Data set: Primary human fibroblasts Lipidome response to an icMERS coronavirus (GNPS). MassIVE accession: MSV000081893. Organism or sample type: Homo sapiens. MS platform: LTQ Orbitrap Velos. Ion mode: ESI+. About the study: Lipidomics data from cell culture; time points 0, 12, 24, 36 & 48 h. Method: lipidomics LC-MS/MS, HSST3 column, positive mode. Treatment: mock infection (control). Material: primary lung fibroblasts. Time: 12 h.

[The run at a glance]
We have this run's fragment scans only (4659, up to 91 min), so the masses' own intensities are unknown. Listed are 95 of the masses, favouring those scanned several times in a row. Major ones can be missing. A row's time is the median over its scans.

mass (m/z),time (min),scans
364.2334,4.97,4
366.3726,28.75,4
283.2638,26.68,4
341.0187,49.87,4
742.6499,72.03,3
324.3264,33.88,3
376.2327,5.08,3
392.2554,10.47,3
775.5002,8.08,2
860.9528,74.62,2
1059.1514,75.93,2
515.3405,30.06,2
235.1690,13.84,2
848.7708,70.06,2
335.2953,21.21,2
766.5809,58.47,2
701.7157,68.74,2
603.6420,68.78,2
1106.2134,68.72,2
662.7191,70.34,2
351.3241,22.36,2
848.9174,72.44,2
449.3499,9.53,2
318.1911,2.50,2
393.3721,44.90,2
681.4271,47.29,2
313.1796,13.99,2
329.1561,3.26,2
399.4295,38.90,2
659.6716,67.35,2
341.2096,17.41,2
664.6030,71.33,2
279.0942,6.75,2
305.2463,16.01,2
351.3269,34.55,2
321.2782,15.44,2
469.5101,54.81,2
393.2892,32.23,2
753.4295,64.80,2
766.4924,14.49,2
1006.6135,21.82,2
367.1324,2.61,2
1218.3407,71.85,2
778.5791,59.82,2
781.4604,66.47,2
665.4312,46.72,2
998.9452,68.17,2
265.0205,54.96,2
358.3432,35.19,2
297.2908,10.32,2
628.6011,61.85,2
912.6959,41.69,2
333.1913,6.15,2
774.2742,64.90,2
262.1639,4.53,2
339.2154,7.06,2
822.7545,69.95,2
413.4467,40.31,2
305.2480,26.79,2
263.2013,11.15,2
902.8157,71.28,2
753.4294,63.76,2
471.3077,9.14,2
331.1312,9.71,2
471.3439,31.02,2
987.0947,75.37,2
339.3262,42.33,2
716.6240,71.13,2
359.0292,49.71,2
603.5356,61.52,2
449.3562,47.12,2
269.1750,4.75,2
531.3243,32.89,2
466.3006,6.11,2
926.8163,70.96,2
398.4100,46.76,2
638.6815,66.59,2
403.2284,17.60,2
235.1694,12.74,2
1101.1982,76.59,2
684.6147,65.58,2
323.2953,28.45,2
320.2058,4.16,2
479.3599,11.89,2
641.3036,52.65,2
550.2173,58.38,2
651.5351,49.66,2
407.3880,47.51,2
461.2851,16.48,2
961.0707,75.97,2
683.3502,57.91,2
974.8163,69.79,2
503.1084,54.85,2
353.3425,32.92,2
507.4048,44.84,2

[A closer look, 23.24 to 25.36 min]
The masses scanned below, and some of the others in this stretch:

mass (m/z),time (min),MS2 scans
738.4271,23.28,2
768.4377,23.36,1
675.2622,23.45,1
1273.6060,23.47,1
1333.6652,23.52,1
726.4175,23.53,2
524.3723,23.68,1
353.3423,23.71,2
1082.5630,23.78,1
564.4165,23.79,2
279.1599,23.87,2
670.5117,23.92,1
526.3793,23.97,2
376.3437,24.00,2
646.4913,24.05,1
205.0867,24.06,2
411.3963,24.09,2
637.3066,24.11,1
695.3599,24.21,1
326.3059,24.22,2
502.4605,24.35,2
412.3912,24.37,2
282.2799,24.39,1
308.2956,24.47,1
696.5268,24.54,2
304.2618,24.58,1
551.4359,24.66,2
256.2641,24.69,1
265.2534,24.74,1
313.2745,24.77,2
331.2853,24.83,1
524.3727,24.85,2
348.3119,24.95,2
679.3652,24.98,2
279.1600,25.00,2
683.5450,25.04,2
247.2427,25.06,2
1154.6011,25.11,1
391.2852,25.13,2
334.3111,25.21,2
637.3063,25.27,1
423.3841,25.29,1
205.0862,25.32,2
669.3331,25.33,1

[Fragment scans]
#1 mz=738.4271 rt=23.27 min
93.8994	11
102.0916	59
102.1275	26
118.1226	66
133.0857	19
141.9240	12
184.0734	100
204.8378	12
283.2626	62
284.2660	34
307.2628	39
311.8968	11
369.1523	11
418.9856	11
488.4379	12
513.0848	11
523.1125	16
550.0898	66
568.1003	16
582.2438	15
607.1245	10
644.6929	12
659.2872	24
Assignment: By mass alone: 118.1226 C6H16NO+, 102.1275 C6H16N+.

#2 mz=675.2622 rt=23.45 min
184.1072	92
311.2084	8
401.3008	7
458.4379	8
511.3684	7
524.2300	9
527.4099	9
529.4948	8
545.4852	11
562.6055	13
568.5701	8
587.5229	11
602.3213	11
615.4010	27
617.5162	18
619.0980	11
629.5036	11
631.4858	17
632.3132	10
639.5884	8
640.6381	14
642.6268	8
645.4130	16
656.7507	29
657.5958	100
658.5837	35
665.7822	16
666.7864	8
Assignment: Tentative composition C32H44NaO14+.

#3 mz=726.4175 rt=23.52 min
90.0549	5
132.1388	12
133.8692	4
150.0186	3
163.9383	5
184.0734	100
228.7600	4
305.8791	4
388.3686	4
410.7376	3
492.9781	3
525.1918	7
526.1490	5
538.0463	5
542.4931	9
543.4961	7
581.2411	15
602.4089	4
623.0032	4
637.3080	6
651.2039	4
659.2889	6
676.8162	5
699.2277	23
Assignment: By mass alone: 132.1388 C7H18NO+, 90.0549 C3H8NO2+.

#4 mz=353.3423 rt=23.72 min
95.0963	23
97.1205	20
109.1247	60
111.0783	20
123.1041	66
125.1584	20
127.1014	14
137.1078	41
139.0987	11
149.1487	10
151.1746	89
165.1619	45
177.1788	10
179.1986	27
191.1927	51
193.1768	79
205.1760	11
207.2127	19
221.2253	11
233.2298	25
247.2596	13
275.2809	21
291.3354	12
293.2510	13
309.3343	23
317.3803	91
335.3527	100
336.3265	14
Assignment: Composition C23H45O2+; not identified further. This scan alone may not settle the call. Some main peaks are unassigned, so the spectrum may be mixed.

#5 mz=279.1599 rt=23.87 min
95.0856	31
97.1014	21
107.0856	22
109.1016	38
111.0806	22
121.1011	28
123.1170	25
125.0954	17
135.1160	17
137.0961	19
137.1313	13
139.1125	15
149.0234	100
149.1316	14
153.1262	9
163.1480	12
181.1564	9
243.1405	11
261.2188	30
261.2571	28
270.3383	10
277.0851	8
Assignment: C16H23O4+; most likely C16H22O4 as [M+H]+. No structure assigned. (p = 0.95). Likely class: Benzene and substituted derivatives.
Candidates for C16H22O4 [M+H]+, with the chance of each: Dibutyl phthalate, CCCCOC(=O)c1ccccc1C(=O)OCCCC (20%); Diisobutyl phthalate, CC(C)COC(=O)c1ccccc1C(=O)OCC(C)C (11%); MEHP, CCCCC(CC)COC(=O)c1ccccc1C(=O)O (6%); Octyl hydrogen phthalate, CCCCCCCCOC(=O)c1ccccc1C(=O)O (4%); not listed (59%)
Assigned peaks: 163.1480 C12H19+; 149.1316 C11H17+; 149.0234 C8H5O3+; 139.1125 C9H15O+; 137.0961 C9H13O+; 135.1160 C10H15+; 125.0954 C8H13O+; 123.1170 C9H15+; 121.1011 C9H13+; 111.0806 C7H11O+; 109.1016 C8H13+; 107.0856 C8H11+; 97.1014 C7H13+; 95.0856 C7H11+

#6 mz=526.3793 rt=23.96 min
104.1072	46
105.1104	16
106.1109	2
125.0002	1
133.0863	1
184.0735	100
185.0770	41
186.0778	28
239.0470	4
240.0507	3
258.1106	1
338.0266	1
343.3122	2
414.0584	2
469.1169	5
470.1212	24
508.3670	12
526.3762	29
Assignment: Composition C26H55NO7P+; not identified further. (p = 0.92) Likely class: Glycerophospholipids. What was isolated is the M+2 isotope of that ion.

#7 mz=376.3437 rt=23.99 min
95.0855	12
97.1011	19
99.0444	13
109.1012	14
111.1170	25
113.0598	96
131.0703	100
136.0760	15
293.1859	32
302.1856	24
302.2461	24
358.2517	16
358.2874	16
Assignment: Tentative composition C21H46NO4+. (p = 0.66).
Candidates for C21H42O4 [M+NH4]+, with the chance of each: 2-methyl-6-[(2R)-pentadecan-2-yl]oxyoxane-3,5-diol, CCCCCCCCCCCCCC(C)OC1OC(C)C(O)CC1O (30%); not listed (70%)
Assigned peaks: 131.0703 C6H11O3+; 113.0598 C6H9O2+; 111.1170 C8H15+; 109.1012 C8H13+; 99.0444 C5H7O2+; 97.1011 C7H13+; 95.0855 C7H11+

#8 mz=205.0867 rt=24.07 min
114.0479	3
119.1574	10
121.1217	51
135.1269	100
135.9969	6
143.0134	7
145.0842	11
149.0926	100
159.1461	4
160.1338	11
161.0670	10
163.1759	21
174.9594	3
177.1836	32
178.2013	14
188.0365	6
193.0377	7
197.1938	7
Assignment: Composition C12H13O3+; not identified further. This scan alone may not settle the call. Some main peaks are unassigned, so the spectrum may be mixed.

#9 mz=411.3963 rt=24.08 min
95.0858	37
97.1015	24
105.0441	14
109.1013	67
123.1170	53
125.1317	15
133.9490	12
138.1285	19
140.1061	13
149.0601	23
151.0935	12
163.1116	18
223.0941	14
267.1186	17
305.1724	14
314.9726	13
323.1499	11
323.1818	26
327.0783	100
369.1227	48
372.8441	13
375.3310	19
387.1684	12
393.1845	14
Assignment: By mass alone: 138.1285 C9H16N+, 125.1317 C9H17+, 123.1170 C9H15+, 109.1013 C8H13+, 97.1015 C7H13+, 95.0858 C7H11+.

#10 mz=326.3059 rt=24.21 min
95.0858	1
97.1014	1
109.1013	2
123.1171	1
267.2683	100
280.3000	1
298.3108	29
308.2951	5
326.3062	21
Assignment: C20H40NO2+; most likely C20H39NO2 as [M+H]+. No structure assigned. (p = 0.74).
Candidates for C20H39NO2 [M+H]+, with the chance of each: N-(2-oxoethyl)octadecanamide, CCCCCCCCCCCCCCCCCC(=O)NCC=O (18%); not listed (82%)
Assigned peaks: 326.3062 C20H40NO2+ (precursor); 308.2951 C20H38NO+ (loss of H2O); 298.3108 C19H40NO+ (loss of CO); 267.2683 C18H35O+ (loss of C2H5NO)

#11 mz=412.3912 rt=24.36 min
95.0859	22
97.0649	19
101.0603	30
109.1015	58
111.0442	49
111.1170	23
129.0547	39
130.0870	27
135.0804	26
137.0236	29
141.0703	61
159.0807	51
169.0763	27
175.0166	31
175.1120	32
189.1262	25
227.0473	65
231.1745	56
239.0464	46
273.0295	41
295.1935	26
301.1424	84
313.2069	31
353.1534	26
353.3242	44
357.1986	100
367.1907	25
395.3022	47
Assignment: By mass alone: 141.0703 C11H9+, 130.0870 C6H12NO2+, 111.1170 C8H15+, 109.1015 C8H13+, 101.0603 C5H9O2+, 95.0859 C7H11+.

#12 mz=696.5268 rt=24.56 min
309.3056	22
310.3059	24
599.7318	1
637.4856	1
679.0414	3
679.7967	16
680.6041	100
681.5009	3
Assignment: Likely inorganic or metal-containing ion. (p = 0.80)

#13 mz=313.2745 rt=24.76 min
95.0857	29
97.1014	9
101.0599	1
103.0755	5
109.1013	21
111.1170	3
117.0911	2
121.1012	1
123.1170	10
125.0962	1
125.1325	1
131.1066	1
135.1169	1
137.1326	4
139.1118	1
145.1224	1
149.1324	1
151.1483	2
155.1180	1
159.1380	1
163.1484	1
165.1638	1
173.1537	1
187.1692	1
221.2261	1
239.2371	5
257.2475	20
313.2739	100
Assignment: Likely the lipid MG 16:0 (C19H38O4, [M+H-H2O]+). (p = 0.73).
Assigned peaks: 313.2739 C19H37O3+ (precursor); 257.2475 C16H33O2+ (loss of C3H4O); 239.2371 C16H31O+ (loss of C3H6O2); 221.2261 C16H29+ (loss of C3H8O3); 187.1692 C11H23O2+; 159.1380 C9H19O2+; 151.1483 C11H19+; 145.1224 C8H17O2+; 137.1326 C10H17+; 135.1169 C10H15+; 131.1066 C7H15O2+; 123.1170 C9H15+; 121.1012 C9H13+; 117.0911 C6H13O2+; 111.1170 C8H15+; 109.1013 C8H13+; 103.0755 C5H11O2+; 97.1014 C7H13+; 95.0857 C7H11+

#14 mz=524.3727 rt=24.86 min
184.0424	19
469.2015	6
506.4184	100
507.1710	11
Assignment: Composition C26H55NO7P+; not identified further. Some main peaks are unassigned, so the spectrum may be mixed.

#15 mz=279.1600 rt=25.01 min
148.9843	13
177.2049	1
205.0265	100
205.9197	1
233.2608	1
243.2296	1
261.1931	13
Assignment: Composition C16H23O4+; not identified further. This scan alone may not settle the call. Some main peaks are unassigned, so the spectrum may be mixed.

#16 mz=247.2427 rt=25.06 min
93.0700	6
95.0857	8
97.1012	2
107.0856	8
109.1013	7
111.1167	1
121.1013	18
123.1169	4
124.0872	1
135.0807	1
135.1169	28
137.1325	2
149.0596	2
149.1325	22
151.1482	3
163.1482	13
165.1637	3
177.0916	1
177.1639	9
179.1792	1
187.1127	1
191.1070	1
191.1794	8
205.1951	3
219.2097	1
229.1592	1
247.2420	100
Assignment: Composition C18H31+; not identified further. (p = 1.00).
Assigned peaks: 247.2420 C18H31+ (precursor); 205.1951 C15H25+ (loss of C3H6); 191.1794 C14H23+ (loss of C4H8); 179.1792 C13H23+ (loss of C5H8); 177.1639 C13H21+ (loss of C5H10); 165.1637 C12H21+ (loss of C6H10); 163.1482 C12H19+ (loss of C6H12); 151.1482 C11H19+ (loss of C7H12); 149.1325 C11H17+ (loss of C7H14); 137.1325 C10H17+; 135.1169 C10H15+; 123.1169 C9H15+; 121.1013 C9H13+; 109.1013 C8H13+; 107.0856 C8H11+; 97.1012 C7H13+; 95.0857 C7H11+; 93.0700 C7H9+

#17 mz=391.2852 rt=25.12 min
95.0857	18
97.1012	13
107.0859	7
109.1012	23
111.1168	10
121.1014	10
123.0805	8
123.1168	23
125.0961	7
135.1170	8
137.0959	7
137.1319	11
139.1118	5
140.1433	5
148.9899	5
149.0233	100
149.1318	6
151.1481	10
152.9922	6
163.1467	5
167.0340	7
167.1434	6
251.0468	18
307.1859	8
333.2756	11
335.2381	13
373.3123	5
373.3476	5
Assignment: C24H39O4+; most likely C24H38O4 as [M+H]+. No structure assigned. (p = 1.00).
Assigned peaks: 167.1434 C11H19O+; 167.0340 C8H7O4+; 151.1481 C11H19+; 149.1318 C11H17+; 149.0233 C8H5O3+; 139.1118 C9H15O+; 137.1319 C10H17+; 137.0959 C9H13O+; 135.1170 C10H15+; 125.0961 C8H13O+; 123.1168 C9H15+; 123.0805 C8H11O+; 121.1014 C9H13+; 111.1168 C8H15+; 109.1012 C8H13+; 107.0859 C8H11+; 97.1012 C7H13+; 95.0857 C7H11+

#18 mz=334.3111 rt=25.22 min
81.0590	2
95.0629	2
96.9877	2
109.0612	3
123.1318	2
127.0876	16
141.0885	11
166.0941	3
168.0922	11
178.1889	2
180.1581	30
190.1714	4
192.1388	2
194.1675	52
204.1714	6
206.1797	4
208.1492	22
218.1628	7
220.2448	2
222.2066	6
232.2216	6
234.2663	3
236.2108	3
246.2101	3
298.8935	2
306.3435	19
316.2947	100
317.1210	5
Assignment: Tentative composition C22H40NO+. Some main peaks are unassigned, so the spectrum may be mixed.

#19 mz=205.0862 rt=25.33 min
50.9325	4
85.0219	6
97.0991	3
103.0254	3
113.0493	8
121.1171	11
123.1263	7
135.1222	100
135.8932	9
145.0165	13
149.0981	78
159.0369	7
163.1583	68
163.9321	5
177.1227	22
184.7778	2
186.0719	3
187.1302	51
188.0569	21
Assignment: Composition C12H13O3+; not identified further. This scan alone may not settle the call. Some main peaks are unassigned, so the spectrum may be mixed.

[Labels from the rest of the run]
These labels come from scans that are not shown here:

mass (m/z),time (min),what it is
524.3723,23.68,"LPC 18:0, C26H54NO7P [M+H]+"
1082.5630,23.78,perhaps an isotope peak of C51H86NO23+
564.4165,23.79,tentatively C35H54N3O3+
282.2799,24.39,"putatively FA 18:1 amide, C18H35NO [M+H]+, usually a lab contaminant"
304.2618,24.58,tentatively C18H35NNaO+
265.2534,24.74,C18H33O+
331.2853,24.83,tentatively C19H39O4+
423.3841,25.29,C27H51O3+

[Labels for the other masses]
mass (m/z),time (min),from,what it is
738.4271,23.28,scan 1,unlabelled
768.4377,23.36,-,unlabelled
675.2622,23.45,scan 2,tentatively C32H44NaO14+
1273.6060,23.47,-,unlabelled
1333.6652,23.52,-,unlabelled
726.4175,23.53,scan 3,unlabelled
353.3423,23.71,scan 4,probably C23H45O2+ (the spectrum may be mixed)
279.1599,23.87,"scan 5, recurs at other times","probably C16H22O4 [M+H]+ (perhaps background, or a peak's tail)"
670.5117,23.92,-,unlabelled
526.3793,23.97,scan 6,perhaps an isotope peak of C26H55NO7P+
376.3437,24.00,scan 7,tentatively C21H46NO4+
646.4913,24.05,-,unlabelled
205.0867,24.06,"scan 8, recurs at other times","probably C12H13O3+ (the spectrum may be mixed) (perhaps background, or a peak's tail)"
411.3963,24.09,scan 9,unlabelled
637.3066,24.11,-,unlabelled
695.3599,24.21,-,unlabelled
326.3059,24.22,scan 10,probably C20H39NO2 [M+H]+
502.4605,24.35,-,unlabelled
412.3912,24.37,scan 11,unlabelled
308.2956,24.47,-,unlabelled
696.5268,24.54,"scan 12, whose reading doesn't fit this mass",unlabelled
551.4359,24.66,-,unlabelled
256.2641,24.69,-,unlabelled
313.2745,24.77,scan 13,"likely MG 16:0, C19H38O4 [M+H-H2O]+"
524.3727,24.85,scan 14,probably C26H55NO7P+ (the spectrum may be mixed)
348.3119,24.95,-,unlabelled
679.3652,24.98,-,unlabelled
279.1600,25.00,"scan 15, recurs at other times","probably C16H23O4+ (the spectrum may be mixed) (perhaps background, or a peak's tail)"
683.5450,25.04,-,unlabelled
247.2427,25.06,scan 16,C18H31+
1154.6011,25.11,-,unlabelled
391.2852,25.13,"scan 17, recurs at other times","probably C24H38O4 [M+H]+ (perhaps background, or a peak's tail)"
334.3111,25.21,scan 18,tentatively C22H40NO+ (the spectrum may be mixed)
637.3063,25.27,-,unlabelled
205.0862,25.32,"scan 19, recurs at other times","probably C12H13O3+ (the spectrum may be mixed) (perhaps background, or a peak's tail)"
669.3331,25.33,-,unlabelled